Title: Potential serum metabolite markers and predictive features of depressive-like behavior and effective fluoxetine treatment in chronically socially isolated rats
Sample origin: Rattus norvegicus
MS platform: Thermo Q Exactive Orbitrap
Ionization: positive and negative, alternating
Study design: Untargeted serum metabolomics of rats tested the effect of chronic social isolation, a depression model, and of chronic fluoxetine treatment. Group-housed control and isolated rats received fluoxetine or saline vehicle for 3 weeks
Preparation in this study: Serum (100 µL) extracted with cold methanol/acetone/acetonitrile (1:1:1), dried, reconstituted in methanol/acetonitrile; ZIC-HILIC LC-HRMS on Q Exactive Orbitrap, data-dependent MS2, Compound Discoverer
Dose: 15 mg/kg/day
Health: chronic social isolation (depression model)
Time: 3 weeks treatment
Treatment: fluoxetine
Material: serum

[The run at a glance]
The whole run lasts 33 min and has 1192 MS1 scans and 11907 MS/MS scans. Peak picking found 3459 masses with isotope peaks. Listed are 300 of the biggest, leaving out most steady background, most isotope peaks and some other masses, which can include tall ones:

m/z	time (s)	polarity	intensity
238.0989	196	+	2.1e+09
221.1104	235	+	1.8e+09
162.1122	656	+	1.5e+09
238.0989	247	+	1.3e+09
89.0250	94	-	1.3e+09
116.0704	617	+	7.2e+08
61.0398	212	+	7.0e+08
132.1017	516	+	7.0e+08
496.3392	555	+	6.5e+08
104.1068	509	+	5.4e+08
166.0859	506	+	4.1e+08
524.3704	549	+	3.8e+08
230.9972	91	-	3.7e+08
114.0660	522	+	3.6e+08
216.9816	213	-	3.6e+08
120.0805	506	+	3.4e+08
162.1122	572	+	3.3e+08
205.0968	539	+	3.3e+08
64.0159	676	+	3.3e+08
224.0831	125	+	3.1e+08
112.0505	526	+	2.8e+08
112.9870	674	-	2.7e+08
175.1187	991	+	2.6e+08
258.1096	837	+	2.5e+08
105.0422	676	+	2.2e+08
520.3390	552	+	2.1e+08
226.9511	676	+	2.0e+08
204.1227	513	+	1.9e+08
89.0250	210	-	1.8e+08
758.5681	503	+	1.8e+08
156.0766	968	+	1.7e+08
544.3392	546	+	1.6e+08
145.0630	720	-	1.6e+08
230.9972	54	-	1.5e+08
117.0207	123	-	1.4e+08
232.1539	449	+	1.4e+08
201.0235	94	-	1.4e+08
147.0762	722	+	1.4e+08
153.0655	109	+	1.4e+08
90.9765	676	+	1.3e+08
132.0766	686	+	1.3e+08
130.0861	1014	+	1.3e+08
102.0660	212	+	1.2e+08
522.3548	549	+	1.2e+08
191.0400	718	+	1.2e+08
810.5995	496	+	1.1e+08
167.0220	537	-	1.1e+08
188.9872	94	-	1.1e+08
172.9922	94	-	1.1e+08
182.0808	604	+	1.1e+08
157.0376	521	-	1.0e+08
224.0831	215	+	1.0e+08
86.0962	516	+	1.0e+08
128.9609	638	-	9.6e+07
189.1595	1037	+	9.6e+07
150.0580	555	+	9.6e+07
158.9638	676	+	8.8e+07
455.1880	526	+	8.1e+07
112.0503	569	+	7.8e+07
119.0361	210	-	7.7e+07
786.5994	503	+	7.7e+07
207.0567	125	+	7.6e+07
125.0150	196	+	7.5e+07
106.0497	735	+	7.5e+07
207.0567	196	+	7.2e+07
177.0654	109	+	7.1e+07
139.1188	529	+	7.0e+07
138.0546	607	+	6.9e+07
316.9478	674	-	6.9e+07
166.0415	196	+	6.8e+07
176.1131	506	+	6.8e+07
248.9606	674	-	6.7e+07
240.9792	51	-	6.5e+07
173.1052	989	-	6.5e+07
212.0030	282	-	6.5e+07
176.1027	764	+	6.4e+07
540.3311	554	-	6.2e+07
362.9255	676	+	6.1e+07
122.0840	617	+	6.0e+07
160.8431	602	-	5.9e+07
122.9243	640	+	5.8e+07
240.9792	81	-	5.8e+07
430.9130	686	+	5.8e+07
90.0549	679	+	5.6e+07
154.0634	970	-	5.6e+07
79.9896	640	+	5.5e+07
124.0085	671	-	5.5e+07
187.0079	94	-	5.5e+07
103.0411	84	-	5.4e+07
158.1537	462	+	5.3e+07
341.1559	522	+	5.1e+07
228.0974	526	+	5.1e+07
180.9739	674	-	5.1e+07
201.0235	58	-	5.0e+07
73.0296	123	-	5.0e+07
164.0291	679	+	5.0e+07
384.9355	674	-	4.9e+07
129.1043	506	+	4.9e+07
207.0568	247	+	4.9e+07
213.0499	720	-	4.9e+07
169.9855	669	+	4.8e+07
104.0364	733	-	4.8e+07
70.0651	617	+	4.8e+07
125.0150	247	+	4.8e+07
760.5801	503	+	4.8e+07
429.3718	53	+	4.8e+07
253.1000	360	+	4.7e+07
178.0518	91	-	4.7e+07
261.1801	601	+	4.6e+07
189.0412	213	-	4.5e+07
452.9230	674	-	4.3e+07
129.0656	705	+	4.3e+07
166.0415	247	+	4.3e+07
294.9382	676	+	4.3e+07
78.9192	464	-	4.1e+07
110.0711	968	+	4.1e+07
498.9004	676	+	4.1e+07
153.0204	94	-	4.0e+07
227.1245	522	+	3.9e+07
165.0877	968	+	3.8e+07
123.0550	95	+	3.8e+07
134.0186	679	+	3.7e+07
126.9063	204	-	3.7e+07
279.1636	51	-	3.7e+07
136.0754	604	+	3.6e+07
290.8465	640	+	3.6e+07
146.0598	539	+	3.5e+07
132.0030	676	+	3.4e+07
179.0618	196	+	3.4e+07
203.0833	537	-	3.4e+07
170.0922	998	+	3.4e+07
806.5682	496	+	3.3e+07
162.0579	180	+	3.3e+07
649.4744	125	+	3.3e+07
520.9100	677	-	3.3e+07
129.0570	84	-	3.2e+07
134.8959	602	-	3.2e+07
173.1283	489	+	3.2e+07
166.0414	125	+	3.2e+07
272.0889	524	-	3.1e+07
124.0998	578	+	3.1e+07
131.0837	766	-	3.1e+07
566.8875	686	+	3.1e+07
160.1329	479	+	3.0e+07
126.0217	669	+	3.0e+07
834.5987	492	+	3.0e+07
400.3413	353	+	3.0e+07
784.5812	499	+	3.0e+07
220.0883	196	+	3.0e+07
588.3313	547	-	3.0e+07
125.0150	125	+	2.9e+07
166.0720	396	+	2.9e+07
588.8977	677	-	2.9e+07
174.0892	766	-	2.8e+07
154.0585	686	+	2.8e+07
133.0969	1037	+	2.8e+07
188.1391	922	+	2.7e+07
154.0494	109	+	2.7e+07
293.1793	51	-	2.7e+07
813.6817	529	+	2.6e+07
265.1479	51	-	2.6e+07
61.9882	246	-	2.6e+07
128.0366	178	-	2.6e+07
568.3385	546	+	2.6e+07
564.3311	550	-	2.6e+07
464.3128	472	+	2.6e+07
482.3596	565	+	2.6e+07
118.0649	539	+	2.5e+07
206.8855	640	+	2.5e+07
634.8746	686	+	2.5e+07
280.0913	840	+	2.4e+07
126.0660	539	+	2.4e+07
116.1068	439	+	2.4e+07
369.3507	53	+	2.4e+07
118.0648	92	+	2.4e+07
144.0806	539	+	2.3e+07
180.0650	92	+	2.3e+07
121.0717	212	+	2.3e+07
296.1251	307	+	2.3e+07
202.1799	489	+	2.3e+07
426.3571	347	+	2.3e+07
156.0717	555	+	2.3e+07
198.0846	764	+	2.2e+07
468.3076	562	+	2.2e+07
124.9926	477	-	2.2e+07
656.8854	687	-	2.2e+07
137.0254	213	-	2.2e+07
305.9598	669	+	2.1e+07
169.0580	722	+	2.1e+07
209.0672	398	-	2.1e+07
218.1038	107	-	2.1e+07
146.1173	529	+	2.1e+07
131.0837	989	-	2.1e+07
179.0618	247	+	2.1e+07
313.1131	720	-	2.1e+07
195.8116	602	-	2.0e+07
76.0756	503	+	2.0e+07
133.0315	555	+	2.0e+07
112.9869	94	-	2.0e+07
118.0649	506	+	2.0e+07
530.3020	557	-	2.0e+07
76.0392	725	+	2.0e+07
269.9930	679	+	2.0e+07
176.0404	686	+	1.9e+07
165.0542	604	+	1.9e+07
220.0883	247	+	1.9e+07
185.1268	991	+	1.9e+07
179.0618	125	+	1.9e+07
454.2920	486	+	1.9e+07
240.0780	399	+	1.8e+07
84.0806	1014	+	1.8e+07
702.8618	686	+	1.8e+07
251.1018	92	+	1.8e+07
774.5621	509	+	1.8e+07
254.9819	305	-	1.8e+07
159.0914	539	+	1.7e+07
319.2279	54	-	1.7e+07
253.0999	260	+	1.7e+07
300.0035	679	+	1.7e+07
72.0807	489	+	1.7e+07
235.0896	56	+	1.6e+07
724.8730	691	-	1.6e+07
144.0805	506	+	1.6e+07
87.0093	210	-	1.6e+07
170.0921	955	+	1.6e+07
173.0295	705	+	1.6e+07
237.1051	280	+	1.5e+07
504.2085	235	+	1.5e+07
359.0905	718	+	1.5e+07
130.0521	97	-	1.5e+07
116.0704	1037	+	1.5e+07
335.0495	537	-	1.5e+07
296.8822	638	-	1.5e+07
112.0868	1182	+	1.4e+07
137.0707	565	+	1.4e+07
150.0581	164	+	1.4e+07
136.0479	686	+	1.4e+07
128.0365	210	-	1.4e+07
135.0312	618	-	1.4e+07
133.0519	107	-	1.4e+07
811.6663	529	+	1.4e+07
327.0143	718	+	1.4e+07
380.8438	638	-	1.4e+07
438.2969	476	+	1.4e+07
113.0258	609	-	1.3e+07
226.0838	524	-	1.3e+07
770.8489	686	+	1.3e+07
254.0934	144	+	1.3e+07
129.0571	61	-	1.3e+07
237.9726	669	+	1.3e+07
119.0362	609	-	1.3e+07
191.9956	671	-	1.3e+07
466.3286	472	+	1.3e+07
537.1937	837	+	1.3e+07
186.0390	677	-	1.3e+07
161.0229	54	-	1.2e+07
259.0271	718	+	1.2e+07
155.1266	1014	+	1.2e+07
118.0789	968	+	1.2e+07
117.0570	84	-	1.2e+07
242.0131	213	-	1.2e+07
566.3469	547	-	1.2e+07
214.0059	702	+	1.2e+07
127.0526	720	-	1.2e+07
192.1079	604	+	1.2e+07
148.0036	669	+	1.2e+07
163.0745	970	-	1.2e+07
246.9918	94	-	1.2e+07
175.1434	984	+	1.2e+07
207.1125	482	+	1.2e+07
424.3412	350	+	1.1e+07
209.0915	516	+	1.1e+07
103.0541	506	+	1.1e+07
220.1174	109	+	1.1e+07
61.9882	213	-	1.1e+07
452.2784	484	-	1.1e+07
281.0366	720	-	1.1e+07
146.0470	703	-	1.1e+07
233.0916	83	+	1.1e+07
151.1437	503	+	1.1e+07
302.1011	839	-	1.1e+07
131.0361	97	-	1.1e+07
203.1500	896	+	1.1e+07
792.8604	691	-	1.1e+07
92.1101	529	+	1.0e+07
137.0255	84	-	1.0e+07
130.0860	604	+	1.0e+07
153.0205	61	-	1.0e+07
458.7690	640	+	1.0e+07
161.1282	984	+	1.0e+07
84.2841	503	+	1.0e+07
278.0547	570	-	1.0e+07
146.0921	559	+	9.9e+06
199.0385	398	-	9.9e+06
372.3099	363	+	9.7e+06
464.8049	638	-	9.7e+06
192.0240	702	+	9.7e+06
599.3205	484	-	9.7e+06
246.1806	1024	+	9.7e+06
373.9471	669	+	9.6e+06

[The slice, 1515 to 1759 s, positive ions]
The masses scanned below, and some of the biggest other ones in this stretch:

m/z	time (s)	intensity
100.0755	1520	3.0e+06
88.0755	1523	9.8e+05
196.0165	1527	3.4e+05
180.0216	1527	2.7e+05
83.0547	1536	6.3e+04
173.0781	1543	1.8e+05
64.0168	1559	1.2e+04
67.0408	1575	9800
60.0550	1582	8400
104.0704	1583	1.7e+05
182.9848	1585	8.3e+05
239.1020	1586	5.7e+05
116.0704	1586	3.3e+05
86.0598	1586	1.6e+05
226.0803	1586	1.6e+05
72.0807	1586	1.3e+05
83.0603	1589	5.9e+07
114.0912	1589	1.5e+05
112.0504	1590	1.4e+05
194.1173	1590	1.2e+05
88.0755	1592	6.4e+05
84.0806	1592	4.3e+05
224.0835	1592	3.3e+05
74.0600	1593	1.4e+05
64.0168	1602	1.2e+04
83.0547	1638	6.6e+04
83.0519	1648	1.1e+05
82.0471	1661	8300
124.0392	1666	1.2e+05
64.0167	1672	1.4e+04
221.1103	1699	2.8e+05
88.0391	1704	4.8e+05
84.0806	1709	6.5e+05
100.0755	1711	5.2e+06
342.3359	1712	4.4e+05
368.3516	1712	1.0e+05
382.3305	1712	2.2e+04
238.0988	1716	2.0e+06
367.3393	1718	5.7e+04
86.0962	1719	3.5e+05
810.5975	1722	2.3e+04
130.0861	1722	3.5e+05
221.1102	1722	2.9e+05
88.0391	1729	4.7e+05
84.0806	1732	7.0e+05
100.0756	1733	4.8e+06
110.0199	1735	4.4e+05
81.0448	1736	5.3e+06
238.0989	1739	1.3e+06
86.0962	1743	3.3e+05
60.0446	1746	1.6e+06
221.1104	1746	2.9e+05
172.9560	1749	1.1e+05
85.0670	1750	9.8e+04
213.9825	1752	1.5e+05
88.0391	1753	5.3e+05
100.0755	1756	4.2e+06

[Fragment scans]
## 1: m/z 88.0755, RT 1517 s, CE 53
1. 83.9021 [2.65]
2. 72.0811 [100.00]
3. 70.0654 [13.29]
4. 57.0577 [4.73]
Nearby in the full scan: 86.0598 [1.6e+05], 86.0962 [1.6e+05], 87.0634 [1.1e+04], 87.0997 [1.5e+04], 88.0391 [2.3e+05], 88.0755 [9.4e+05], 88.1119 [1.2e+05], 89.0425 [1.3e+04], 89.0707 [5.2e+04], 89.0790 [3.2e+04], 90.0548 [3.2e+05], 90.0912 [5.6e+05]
C4H10NO+; most likely C4H9NO as [M+H]+. No structure assigned.

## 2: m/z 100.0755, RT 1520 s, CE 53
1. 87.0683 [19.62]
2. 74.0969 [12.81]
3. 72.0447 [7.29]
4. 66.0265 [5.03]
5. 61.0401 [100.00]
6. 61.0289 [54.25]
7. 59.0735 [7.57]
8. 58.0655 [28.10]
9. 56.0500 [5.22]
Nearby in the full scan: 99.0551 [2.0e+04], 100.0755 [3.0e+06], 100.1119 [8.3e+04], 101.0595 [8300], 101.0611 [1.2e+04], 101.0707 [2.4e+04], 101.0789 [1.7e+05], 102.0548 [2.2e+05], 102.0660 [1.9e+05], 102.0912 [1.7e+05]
Composition C5H10NO+; not identified further. Much of the strong signal is not assigned to this ion.

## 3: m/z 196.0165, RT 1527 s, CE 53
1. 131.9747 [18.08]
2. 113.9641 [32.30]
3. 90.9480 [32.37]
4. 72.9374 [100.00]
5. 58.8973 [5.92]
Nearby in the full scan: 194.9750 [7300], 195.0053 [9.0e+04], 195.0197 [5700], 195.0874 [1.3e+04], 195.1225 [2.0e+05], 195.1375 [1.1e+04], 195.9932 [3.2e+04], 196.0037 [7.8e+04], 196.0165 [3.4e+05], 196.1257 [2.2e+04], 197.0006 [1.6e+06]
Reads as inorganic or metal-containing ion.

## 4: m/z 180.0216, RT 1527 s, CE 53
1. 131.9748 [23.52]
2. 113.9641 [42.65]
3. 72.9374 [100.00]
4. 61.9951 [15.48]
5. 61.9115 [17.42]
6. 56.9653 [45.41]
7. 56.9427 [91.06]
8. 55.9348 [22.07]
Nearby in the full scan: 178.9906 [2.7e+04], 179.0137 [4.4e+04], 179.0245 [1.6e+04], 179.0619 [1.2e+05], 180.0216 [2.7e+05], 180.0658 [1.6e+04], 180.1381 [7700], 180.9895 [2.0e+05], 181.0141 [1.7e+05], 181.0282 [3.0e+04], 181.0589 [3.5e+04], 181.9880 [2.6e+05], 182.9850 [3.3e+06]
Reads as inorganic or metal-containing ion.

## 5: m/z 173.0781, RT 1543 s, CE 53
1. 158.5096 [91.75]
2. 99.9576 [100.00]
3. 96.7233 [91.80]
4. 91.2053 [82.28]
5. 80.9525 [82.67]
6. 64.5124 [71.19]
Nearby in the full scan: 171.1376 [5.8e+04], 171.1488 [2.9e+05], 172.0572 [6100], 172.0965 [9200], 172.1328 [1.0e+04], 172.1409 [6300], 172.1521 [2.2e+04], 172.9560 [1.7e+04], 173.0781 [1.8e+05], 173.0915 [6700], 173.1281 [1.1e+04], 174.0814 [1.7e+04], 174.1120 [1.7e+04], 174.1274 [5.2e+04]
Best ion formula, uncertain: C6H14NaO4+. This ion alone may not settle the call. Much of the strong signal is not assigned to this ion.

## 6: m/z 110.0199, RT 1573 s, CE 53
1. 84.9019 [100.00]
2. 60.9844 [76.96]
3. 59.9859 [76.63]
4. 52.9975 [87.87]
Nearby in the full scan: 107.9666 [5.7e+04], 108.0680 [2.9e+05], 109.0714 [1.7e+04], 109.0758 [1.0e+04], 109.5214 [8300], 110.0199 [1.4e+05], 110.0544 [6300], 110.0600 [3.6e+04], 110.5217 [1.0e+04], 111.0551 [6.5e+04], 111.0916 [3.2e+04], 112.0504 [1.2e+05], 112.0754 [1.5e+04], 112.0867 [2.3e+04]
Reads as inorganic or metal-containing ion.

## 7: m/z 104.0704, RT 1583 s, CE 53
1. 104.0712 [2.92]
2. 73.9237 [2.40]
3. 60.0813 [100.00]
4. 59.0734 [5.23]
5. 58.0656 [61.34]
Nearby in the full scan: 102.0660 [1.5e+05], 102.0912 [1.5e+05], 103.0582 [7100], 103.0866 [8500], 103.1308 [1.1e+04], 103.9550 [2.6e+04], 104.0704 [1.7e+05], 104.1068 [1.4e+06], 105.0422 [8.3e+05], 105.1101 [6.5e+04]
C4H10NO2+; most likely C4H9NO2 as [M+H]+. No structure assigned. The spectrum may be mixed.
Peak formulas, by exact mass: 58.0656 C3H8N+; 60.0813 C3H10N+; 104.0712 C4H10NO2+ (precursor)

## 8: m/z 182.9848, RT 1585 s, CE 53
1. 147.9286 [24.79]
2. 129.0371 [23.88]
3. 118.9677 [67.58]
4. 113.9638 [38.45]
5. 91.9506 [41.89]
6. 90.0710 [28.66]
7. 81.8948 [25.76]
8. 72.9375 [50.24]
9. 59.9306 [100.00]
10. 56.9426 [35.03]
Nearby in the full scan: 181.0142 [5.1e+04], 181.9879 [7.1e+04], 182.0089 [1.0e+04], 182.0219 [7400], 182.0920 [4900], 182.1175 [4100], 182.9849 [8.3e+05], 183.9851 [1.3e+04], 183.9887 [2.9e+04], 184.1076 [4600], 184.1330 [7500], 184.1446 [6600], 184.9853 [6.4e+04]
Reads as inorganic or metal-containing ion.

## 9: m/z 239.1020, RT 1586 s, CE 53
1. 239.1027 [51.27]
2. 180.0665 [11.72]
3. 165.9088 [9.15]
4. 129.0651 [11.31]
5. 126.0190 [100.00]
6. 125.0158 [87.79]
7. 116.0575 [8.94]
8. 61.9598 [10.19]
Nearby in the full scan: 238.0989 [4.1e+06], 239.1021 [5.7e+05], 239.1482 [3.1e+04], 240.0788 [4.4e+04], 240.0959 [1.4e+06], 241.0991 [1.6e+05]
Composition C13H17ClNO+; not identified further. The selected precursor is its M+1 isotope peak.

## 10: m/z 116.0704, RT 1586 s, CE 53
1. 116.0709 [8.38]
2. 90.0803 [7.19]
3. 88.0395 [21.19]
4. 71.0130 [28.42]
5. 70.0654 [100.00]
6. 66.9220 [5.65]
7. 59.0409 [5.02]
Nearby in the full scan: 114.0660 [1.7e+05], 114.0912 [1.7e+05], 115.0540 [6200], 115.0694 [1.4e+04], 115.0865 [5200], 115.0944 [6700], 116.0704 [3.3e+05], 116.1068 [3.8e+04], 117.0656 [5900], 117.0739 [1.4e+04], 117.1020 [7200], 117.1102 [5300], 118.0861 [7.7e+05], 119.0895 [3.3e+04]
[M+H]+ of C5H9NO2; best candidate, uncertain: Proline, O=C(O)C1CCCN1. Class: Carboxylic acids and derivatives.
Peak formulas, by exact mass: 70.0654 C4H8N+; 71.0130 C3H3O2+; 88.0395 C3H6NO2+; 116.0709 C5H10NO2+ (precursor)
Ranked candidates for C5H9NO2 [M+H]+: Proline, O=C(O)C1CCCN1: 59%; other: 41%

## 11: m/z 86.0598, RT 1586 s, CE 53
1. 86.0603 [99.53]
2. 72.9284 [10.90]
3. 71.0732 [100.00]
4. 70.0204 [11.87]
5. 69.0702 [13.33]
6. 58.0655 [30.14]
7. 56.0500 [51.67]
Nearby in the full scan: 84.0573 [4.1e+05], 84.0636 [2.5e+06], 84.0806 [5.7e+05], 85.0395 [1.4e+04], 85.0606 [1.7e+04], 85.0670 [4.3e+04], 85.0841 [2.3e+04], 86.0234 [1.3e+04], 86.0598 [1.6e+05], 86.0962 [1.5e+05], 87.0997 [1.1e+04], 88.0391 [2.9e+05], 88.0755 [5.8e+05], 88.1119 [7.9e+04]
C4H8NO+; most likely C4H7NO as [M+H]+. No structure assigned. The spectrum may be mixed.

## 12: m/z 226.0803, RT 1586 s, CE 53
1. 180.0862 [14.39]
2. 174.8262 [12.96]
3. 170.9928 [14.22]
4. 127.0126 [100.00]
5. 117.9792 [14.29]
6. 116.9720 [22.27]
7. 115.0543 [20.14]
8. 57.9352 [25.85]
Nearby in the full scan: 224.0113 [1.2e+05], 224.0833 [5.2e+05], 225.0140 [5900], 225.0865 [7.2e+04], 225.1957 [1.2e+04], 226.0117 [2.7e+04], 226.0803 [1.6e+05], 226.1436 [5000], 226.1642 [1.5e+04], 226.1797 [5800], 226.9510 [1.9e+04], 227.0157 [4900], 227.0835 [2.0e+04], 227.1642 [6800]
Composition C12H15ClNO+; not identified further. The selected precursor is its M+2 isotope peak.

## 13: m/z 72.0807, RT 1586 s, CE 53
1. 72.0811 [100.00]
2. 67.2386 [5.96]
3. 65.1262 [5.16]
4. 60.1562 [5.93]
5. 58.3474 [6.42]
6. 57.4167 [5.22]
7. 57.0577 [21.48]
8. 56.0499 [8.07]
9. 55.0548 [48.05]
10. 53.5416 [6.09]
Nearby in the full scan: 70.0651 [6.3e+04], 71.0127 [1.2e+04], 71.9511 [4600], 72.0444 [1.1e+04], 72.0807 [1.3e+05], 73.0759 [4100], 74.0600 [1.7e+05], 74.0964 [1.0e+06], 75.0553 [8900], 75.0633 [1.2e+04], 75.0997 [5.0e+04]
C4H10N+; most likely C4H9N as [M+H]+. No structure assigned.
Peak formulas, by exact mass: 55.0548 C4H7+; 56.0499 C3H6N+; 72.0811 C4H10N+ (precursor)

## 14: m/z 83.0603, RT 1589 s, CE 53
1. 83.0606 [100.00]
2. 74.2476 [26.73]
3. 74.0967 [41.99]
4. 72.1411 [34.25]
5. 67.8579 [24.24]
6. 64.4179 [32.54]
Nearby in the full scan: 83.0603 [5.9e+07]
Composition C4H7N2+; not identified further. This scan alone may not settle the call. Much of the strong signal is not assigned to this ion.

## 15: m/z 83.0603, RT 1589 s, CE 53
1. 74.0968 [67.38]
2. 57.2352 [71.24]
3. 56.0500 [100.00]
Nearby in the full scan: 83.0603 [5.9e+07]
C4H7N2+; most likely C4H6N2 as [M+H]+. No structure assigned. Much of the strong signal is not assigned to this ion.

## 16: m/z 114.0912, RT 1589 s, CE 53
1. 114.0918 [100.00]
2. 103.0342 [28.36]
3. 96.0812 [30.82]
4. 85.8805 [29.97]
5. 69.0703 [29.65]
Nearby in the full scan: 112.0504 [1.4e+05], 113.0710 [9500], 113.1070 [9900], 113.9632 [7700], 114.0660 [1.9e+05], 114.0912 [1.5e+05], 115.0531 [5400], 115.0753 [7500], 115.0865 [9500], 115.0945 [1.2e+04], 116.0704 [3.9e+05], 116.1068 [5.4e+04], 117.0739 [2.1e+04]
C6H12NO+; most likely C6H11NO as [M+H]+. No structure assigned. The spectrum may be mixed.
Peak formulas, by exact mass: 69.0703 C5H9+; 96.0812 C6H10N+; 114.0918 C6H12NO+ (precursor)
Ranked candidates for C6H11NO [M+H]+: Caprolactam, OC1=NCCCCC1: 34%; [(2S)-3-methylidenepyrrolidin-2-yl]methanol, C=C1CCNC1CO: 10%; Cyclohexanone oxime, ON=C1CCCCC1: 7%; other: 49%

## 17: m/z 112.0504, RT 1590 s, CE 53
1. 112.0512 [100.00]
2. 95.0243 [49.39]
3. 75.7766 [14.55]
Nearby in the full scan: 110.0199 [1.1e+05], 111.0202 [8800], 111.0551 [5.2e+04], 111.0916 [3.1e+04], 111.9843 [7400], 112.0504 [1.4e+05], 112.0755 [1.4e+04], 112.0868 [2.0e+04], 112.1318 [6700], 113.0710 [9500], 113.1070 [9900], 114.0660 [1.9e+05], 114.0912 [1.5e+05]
C4H6N3O+; most likely C4H5N3O as [M+H]+. No structure assigned. This scan alone may not settle the call.
Peak formulas, by exact mass: 95.0243 C4H3N2O+; 112.0512 C4H6N3O+ (precursor)
Ranked candidates for C4H5N3O [M+H]+: Cytosine, N=c1ccnc(O)[nH]1: 31%; Imexon, NC1=NC(=O)N2CC12: 5%; other: 64%

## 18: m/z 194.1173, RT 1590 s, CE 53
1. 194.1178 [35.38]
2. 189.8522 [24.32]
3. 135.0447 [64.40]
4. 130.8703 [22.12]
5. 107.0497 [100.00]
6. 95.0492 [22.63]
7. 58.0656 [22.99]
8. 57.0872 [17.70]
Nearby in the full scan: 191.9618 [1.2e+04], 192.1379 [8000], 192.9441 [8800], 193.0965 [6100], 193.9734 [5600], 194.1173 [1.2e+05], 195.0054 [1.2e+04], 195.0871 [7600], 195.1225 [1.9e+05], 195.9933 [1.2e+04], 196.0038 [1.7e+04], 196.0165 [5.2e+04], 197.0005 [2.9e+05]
Precursor loses C3H9N to 135.0447. No formula scored well. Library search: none.

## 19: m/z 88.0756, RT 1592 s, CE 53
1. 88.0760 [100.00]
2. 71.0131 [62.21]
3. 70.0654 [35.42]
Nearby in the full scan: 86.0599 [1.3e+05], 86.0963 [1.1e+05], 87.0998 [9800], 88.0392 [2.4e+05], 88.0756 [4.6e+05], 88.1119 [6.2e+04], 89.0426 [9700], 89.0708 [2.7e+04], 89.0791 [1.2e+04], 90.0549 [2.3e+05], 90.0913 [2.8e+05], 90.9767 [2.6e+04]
C4H10NO+; most likely C4H9NO as [M+H]+. No structure assigned.

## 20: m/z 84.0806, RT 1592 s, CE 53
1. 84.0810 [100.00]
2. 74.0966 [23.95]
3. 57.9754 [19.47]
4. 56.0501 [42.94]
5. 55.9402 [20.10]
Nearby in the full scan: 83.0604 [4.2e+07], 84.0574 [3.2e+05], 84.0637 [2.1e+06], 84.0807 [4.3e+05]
C5H10N+; most likely C5H9N as [M+H]+. No structure assigned. The spectrum may be mixed.

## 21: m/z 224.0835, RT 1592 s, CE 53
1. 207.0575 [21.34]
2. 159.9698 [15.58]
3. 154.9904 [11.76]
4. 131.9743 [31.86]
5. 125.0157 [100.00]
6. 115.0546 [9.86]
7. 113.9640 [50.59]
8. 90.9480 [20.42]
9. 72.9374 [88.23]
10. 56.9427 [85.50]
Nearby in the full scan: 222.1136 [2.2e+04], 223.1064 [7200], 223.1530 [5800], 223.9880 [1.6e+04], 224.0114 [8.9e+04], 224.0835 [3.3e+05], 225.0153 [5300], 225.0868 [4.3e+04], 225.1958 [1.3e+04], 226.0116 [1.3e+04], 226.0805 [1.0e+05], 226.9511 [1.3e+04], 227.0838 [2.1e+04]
Precursor loses NH3 to 207.0575. No formula scored well. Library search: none.

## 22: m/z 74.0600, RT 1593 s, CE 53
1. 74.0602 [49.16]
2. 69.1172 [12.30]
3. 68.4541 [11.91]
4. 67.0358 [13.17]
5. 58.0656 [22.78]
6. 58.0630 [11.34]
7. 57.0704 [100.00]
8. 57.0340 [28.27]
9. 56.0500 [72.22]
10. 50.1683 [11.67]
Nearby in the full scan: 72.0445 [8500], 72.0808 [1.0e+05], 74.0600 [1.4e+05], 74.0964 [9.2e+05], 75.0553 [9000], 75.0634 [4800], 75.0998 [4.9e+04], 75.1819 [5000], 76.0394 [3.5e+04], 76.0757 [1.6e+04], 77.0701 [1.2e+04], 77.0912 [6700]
C3H8NO+; most likely C3H7NO as [M+H]+. No structure assigned. The spectrum may be mixed.

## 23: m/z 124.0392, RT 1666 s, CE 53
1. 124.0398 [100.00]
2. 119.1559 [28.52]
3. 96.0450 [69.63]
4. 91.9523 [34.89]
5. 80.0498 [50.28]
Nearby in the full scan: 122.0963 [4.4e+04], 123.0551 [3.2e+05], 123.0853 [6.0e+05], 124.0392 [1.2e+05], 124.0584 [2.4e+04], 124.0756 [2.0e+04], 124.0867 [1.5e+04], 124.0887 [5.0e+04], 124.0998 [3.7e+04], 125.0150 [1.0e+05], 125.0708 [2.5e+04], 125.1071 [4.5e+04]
C6H6NO2+; most likely C6H5NO2 as [M+H]+. No structure assigned. Class: Pyridines and derivatives.
Peak formulas, by exact mass: 80.0498 C5H6N+; 96.0450 C5H6NO+; 124.0398 C6H6NO2+ (precursor)
Ranked candidates for C6H5NO2 [M+H]+: nicotinic acid, O=C(O)c1cccnc1: 48%; Isonicotinic acid, O=C(O)c1ccncc1: 20%; other: 32%

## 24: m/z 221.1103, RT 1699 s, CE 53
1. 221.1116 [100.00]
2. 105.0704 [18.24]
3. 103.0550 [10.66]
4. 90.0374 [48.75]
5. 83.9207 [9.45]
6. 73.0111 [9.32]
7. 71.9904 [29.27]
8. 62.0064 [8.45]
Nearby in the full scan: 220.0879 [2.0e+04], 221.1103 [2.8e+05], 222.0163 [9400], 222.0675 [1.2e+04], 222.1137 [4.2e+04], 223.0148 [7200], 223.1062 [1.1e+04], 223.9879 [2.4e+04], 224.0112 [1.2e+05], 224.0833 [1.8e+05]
C12H16N2S, [M+H]+: Xylazine or an isomer (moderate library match). Cc1cccc(C)c1NC1=NCCCS1. Belongs to Benzenoids / Benzene and substituted derivatives.
Peak formulas, by exact mass: 62.0064 CH4NS+; 71.9904 C2H2NS+; 73.0111 C3H5S+; 90.0374 C3H8NS+; 103.0550 C8H7+; 105.0704 C8H9+; 221.1116 C12H17N2S+ (precursor)

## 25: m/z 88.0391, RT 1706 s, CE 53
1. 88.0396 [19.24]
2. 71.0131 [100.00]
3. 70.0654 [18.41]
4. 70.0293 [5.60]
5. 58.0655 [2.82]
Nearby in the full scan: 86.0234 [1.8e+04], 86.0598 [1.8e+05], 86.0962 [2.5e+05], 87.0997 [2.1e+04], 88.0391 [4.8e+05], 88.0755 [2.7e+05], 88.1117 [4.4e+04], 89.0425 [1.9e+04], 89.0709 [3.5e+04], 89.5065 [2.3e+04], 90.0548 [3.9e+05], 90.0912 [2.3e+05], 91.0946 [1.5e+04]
Composition C3H6NO2+; not identified further.
Peak formulas, by exact mass: 70.0293 C3H4NO+; 71.0131 C3H3O2+; 88.0396 C3H6NO2+ (precursor)

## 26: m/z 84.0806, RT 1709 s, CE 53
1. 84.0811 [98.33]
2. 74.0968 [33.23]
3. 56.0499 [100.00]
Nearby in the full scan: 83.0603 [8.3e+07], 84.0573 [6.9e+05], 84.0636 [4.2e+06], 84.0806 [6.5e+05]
Composition C5H10N+; not identified further.
Peak formulas, by exact mass: 56.0499 C3H6N+; 84.0811 C5H10N+ (precursor)
Ranked candidates for C5H11NO [M+H-H2O]+: N-Butylformamide, CCCCNC=O: 17%; Diethylformamide, CCN(C=O)CC: 3%; other: 80%

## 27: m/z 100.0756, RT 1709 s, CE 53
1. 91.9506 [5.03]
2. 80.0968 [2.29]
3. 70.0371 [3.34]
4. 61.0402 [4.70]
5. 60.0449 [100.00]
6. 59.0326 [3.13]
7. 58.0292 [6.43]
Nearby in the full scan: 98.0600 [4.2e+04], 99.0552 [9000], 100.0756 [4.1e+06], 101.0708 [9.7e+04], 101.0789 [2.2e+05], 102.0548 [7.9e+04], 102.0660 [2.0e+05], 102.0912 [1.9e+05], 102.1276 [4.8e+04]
Composition C5H10NO+; not identified further.
Peak formulas, by exact mass: 58.0292 C2H4NO+; 60.0449 C2H6NO+

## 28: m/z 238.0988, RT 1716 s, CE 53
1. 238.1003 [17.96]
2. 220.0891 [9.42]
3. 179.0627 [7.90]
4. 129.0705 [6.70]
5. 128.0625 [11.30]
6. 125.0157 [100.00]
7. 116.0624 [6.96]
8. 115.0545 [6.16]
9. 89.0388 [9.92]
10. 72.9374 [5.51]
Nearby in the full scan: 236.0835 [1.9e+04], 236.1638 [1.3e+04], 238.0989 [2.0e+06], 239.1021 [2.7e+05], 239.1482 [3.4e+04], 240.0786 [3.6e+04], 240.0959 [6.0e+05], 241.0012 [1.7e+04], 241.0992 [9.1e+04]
[M+H]+ of C13H16ClNO. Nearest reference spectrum Ketamine, c1(C2(NC)CCCCC2=O)ccccc1Cl; the fit is partial, so an isomer is as likely. Compound class: Benzene and substituted derivatives.
Peak formulas, by exact mass: 89.0388 C7H5+; 115.0545 C9H7+; 125.0157 C7H6Cl+; 128.0625 C10H8+•; 129.0705 C10H9+; 238.1003 C13H17ClNO+ (precursor)

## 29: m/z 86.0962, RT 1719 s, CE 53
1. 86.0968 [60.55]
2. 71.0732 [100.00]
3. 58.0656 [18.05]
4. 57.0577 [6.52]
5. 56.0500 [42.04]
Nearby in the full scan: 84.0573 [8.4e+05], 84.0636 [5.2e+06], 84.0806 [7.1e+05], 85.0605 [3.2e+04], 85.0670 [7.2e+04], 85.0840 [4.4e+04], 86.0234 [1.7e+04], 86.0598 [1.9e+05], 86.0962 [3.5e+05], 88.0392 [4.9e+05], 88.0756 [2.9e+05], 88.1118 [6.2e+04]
Composition C5H12N+; not identified further. Class: Organonitrogen compounds.
Peak formulas, by exact mass: 56.0500 C3H6N+; 58.0656 C3H8N+; 86.0968 C5H12N+ (precursor)

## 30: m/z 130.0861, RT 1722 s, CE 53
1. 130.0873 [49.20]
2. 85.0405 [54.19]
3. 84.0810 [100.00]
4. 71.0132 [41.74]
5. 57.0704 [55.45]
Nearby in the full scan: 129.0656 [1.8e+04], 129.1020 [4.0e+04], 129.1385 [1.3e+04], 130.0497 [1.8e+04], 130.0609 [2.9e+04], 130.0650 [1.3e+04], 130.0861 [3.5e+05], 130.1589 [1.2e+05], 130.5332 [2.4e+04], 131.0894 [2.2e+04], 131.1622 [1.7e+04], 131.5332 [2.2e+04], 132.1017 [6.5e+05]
Composition C6H12NO2+; not identified further. Class: Carboxylic acids and derivatives.
Peak formulas, by exact mass: 57.0704 C4H9+; 71.0132 C3H3O2+; 84.0810 C5H10N+; 130.0873 C6H12NO2+ (precursor)
Ranked candidates for C6H11NO2 [M+H]+: 4-Methyl-2-pyroolidine carboxylic acid, CC1CNC(C(=O)O)C1: 4%; 1-hydroxy-5,5-dimethylpyrrolidin-3-one, CC1(C)CC(=O)CN1O: 3%; Pipecolic acid, O=C(O)C1CCCCN1: 3%; other: 90%

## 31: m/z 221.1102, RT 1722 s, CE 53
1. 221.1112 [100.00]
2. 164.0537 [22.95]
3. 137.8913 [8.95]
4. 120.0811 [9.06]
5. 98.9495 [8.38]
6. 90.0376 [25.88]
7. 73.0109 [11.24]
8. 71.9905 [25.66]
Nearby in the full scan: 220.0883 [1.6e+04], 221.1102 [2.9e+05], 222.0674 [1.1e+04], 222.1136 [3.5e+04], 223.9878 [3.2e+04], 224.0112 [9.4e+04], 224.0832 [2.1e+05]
Xylazine, Cc1cccc(C)c1NC1=NCCCS1 or a close isomer (C12H16N2S, [M+H]+). Class: Benzene and substituted derivatives.
Peak formulas, by exact mass: 71.9905 C2H2NS+; 73.0109 C3H5S+; 90.0376 C3H8NS+; 120.0811 C8H10N+; 164.0537 C9H10NS+; 221.1112 C12H17N2S+ (precursor)
Ranked candidates for C12H16N2S [M+H]+: Xylazine, Cc1cccc(C)c1NC1=NCCCS1: 45%; other: 55%

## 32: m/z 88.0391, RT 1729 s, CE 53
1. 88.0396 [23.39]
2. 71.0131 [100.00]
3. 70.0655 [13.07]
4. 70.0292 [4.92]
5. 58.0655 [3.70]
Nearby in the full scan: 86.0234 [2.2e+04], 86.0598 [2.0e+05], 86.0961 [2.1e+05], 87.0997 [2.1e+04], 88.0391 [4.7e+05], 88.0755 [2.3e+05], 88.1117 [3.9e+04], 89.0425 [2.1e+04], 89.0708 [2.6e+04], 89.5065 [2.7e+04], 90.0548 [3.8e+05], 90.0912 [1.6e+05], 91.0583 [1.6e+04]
Composition C3H6NO2+; not identified further.
Peak formulas, by exact mass: 70.0292 C3H4NO+; 71.0131 C3H3O2+; 88.0396 C3H6NO2+ (precursor)

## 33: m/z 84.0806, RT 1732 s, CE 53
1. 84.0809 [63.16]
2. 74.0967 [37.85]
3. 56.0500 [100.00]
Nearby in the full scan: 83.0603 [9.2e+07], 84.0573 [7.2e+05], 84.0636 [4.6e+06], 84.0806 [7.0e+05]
Composition C5H10N+; not identified further.
Peak formulas, by exact mass: 56.0500 C3H6N+; 84.0809 C5H10N+ (precursor)
Ranked candidates for C5H11NO [M+H-H2O]+: N-Butylformamide, CCCCNC=O: 17%; Diethylformamide, CCN(C=O)CC: 3%; other: 80%

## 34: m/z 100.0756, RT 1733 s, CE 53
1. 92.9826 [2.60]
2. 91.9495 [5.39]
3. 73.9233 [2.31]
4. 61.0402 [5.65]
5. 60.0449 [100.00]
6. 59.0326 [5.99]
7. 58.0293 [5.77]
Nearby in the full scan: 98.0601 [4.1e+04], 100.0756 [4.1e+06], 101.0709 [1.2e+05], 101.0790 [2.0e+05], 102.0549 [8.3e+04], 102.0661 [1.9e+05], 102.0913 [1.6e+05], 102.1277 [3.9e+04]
Composition C5H10NO+; not identified further.
Peak formulas, by exact mass: 58.0293 C2H4NO+; 60.0449 C2H6NO+

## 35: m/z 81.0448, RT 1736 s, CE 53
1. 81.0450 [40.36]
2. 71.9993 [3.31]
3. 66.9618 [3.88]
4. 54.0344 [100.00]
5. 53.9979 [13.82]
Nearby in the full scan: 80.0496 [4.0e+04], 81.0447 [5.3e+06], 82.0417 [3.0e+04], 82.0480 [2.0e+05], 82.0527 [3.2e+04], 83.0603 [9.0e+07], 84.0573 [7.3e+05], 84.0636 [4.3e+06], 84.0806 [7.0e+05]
C4H5N2+; most likely C4H4N2 as [M+H]+. No structure assigned.
Peak formulas, by exact mass: 54.0344 C3H4N+; 81.0450 C4H5N2+ (precursor)
Ranked candidates for C4H4N2 [M+H]+: Pyrimidine, c1cncnc1: 7%; Pyrazine, c1cnccn1: 7%; other: 86%

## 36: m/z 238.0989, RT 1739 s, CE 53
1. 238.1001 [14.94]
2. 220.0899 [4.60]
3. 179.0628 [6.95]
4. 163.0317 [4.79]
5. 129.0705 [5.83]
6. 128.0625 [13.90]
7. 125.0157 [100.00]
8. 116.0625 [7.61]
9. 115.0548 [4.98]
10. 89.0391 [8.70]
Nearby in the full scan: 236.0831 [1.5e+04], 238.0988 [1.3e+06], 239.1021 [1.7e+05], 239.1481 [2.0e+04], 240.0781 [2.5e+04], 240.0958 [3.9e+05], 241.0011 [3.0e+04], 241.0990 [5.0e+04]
C13H16ClNO, seen as [M+H]+. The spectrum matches Ketamine, CNC1(c2ccccc2Cl)CCCCC1=O (MSI level 2). Stereochemistry is not determined. Class: Benzenoids > Benzene and substituted derivatives.
Peak formulas, by exact mass: 89.0391 C7H5+; 115.0548 C9H7+; 125.0157 C7H6Cl+ chlorobenzyl; 128.0625 C10H8+•; 129.0705 C10H9+; 163.0317 C10H8Cl+; 238.1001 C13H17ClNO+ (precursor)

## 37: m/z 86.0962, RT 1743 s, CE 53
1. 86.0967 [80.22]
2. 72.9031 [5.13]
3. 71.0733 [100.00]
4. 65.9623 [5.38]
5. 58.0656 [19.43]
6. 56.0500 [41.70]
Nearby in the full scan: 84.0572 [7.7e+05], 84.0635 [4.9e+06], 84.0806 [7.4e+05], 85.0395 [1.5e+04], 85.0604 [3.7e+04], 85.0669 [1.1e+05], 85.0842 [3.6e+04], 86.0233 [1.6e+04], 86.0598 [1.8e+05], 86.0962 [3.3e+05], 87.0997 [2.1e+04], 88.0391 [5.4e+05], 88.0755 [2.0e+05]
Composition C5H12N+; not identified further. Class: Organonitrogen compounds.
Peak formulas, by exact mass: 56.0500 C3H6N+; 58.0656 C3H8N+; 86.0967 C5H12N+ (precursor)

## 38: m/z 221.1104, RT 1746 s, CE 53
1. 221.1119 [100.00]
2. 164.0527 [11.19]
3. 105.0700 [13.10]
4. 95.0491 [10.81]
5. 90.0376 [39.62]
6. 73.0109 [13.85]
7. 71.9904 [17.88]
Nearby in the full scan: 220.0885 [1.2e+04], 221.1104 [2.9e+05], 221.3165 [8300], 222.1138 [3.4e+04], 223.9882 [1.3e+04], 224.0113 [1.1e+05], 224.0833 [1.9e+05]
Xylazine, Cc1cccc(C)c1NC1=NCCCS1 or a close isomer (C12H16N2S, [M+H]+). Class: Benzene and substituted derivatives.
Peak formulas, by exact mass: 71.9904 C2H2NS+; 73.0109 C3H5S+; 90.0376 C3H8NS+; 105.0700 C8H9+; 164.0527 C9H10NS+; 221.1119 C12H17N2S+ (precursor)
Ranked candidates for C12H16N2S [M+H]+: Xylazine, Cc1cccc(C)c1NC1=NCCCS1: 47%; other: 53%

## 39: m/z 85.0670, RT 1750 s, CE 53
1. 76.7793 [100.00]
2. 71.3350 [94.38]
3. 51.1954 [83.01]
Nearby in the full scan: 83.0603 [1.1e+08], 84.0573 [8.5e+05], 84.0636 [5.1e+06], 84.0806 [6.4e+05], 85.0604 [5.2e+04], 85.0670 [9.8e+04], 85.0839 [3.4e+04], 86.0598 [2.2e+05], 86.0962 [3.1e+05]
Best ion formula, uncertain: C4H7N2+. The selected precursor is its M+2 isotope peak. The spectrum may be mixed.

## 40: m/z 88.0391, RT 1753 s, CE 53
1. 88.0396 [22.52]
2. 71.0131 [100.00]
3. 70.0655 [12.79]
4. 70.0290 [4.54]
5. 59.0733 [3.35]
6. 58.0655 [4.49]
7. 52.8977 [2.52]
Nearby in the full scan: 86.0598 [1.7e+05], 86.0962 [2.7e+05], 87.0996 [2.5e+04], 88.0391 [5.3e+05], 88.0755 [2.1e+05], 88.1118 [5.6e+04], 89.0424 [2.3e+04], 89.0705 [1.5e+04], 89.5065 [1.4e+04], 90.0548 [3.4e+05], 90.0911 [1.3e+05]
Composition C3H6NO2+; not identified further.
Peak formulas, by exact mass: 70.0290 C3H4NO+; 71.0131 C3H3O2+; 88.0396 C3H6NO2+ (precursor)

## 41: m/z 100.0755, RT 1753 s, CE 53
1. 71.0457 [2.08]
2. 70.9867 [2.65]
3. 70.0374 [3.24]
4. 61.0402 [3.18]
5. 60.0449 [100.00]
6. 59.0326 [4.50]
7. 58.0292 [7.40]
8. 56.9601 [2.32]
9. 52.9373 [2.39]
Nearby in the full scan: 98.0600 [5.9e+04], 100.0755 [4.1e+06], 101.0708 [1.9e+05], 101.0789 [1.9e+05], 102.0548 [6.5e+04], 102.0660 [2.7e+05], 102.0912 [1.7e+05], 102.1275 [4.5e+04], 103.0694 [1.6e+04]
Composition C5H10NO+; not identified further.
Peak formulas, by exact mass: 58.0292 C2H4NO+; 60.0449 C2H6NO+

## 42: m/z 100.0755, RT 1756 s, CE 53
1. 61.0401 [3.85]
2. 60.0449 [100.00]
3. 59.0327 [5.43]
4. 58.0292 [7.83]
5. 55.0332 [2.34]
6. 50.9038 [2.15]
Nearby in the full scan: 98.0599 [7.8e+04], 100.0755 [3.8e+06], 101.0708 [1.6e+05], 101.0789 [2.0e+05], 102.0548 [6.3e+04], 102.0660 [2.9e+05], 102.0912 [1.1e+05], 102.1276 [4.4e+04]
Composition C5H10NO+; not identified further.
Peak formulas, by exact mass: 58.0292 C2H4NO+; 60.0449 C2H6NO+

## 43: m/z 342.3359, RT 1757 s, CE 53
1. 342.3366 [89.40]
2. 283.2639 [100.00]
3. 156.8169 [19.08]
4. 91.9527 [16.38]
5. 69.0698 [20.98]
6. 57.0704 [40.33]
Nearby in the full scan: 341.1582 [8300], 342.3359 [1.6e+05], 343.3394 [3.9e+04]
Composition C21H44NO2+; not identified further.
Peak formulas, by exact mass: 57.0704 C4H9+; 69.0698 C5H9+; 283.2639 C18H35O2+; 342.3366 C21H44NO2+ (precursor)
Ranked candidates for C21H44NO2 [M]+: hexadecanoylcholine, CCCCCCCCCCCCCCCC(=O)OCC[N+](C)(C)C: 35%; other: 65%

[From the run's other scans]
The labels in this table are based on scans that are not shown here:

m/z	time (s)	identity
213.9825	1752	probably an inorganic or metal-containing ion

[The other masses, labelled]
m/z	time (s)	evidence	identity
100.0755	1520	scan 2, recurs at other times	probably C5H10NO+ (the spectrum may be mixed) (perhaps background, or a peak's tail)
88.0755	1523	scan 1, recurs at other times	probably C4H9NO [M+H]+ (perhaps background, or a peak's tail)
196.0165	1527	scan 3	probably an inorganic or metal-containing ion
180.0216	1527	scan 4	probably an inorganic or metal-containing ion
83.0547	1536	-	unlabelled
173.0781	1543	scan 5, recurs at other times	tentatively C6H14NaO4+ (the spectrum may be mixed) (perhaps background, or a peak's tail)
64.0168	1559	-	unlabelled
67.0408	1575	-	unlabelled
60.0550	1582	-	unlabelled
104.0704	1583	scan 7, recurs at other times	probably C4H9NO2 [M+H]+ (the spectrum may be mixed) (perhaps background, or a peak's tail)
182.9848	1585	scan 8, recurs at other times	probably an inorganic or metal-containing ion (perhaps background, or a peak's tail)
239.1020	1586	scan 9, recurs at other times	perhaps an isotope peak of C13H17ClNO+ (perhaps background, or a peak's tail)
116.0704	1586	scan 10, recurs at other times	tentatively Proline, C5H9NO2 [M+H]+ (perhaps background, or a peak's tail)
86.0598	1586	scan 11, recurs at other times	probably C4H7NO [M+H]+ (the spectrum may be mixed) (perhaps background, or a peak's tail)
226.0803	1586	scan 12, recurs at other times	perhaps an isotope peak of C12H15ClNO+ (perhaps background, or a peak's tail)
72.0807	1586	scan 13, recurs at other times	probably C4H9N [M+H]+ (perhaps background, or a peak's tail)
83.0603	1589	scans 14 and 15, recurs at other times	probably C4H6N2 [M+H]+ (the spectrum may be mixed) (perhaps background, or a peak's tail)
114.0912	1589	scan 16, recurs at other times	probably C6H11NO [M+H]+ (the spectrum may be mixed) (perhaps background, or a peak's tail)
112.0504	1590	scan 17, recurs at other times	probably C4H5N3O [M+H]+ (perhaps background, or a peak's tail)
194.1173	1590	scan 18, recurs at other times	unlabelled (perhaps background, or a peak's tail)
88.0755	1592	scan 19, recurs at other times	probably C4H9NO [M+H]+ (perhaps background, or a peak's tail)
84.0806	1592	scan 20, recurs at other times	probably C5H9N [M+H]+ (the spectrum may be mixed) (perhaps background, or a peak's tail)
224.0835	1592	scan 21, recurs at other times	unlabelled (perhaps background, or a peak's tail)
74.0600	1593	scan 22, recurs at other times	probably C3H7NO [M+H]+ (the spectrum may be mixed) (perhaps background, or a peak's tail)
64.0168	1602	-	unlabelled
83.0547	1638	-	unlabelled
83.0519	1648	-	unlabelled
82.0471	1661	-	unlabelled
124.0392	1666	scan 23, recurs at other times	probably C6H5NO2 [M+H]+ (perhaps background, or a peak's tail)
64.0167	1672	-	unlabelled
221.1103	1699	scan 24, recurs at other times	tentatively Xylazine or an isomer, C12H16N2S [M+H]+ (perhaps background, or a peak's tail)
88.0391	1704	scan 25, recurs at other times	C3H6NO2+ (perhaps background, or a peak's tail)
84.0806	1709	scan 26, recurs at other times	C5H10N+ (perhaps background, or a peak's tail)
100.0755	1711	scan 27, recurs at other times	C5H10NO+ (perhaps background, or a peak's tail)
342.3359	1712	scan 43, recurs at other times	C21H44NO2+ (perhaps background, or a peak's tail)
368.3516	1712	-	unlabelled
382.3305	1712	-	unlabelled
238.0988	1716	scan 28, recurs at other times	tentatively Ketamine or an isomer, C13H16ClNO [M+H]+ (perhaps background, or a peak's tail)
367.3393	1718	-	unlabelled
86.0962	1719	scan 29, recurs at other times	C5H12N+ (perhaps background, or a peak's tail)
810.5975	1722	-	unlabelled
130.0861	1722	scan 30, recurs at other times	C6H12NO2+ (perhaps background, or a peak's tail)
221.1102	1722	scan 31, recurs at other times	Xylazine or an isomer, C12H16N2S [M+H]+ (perhaps background, or a peak's tail)
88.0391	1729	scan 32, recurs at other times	C3H6NO2+ (perhaps background, or a peak's tail)
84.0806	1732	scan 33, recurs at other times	C5H10N+ (perhaps background, or a peak's tail)
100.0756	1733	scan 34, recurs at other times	C5H10NO+ (perhaps background, or a peak's tail)
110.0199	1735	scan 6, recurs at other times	probably an inorganic or metal-containing ion (perhaps background, or a peak's tail)
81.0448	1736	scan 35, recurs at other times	probably C4H4N2 [M+H]+ (perhaps background, or a peak's tail)
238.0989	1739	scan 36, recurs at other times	putatively Ketamine, C13H16ClNO [M+H]+ (perhaps background, or a peak's tail)
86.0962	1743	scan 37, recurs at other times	C5H12N+ (perhaps background, or a peak's tail)
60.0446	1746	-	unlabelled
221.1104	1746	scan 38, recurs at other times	Xylazine or an isomer, C12H16N2S [M+H]+ (perhaps background, or a peak's tail)
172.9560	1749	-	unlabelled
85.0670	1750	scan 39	perhaps an isotope peak of C4H7N2+
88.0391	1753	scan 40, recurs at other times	C3H6NO2+ (perhaps background, or a peak's tail)
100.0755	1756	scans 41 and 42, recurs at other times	C5H10NO+ (perhaps background, or a peak's tail)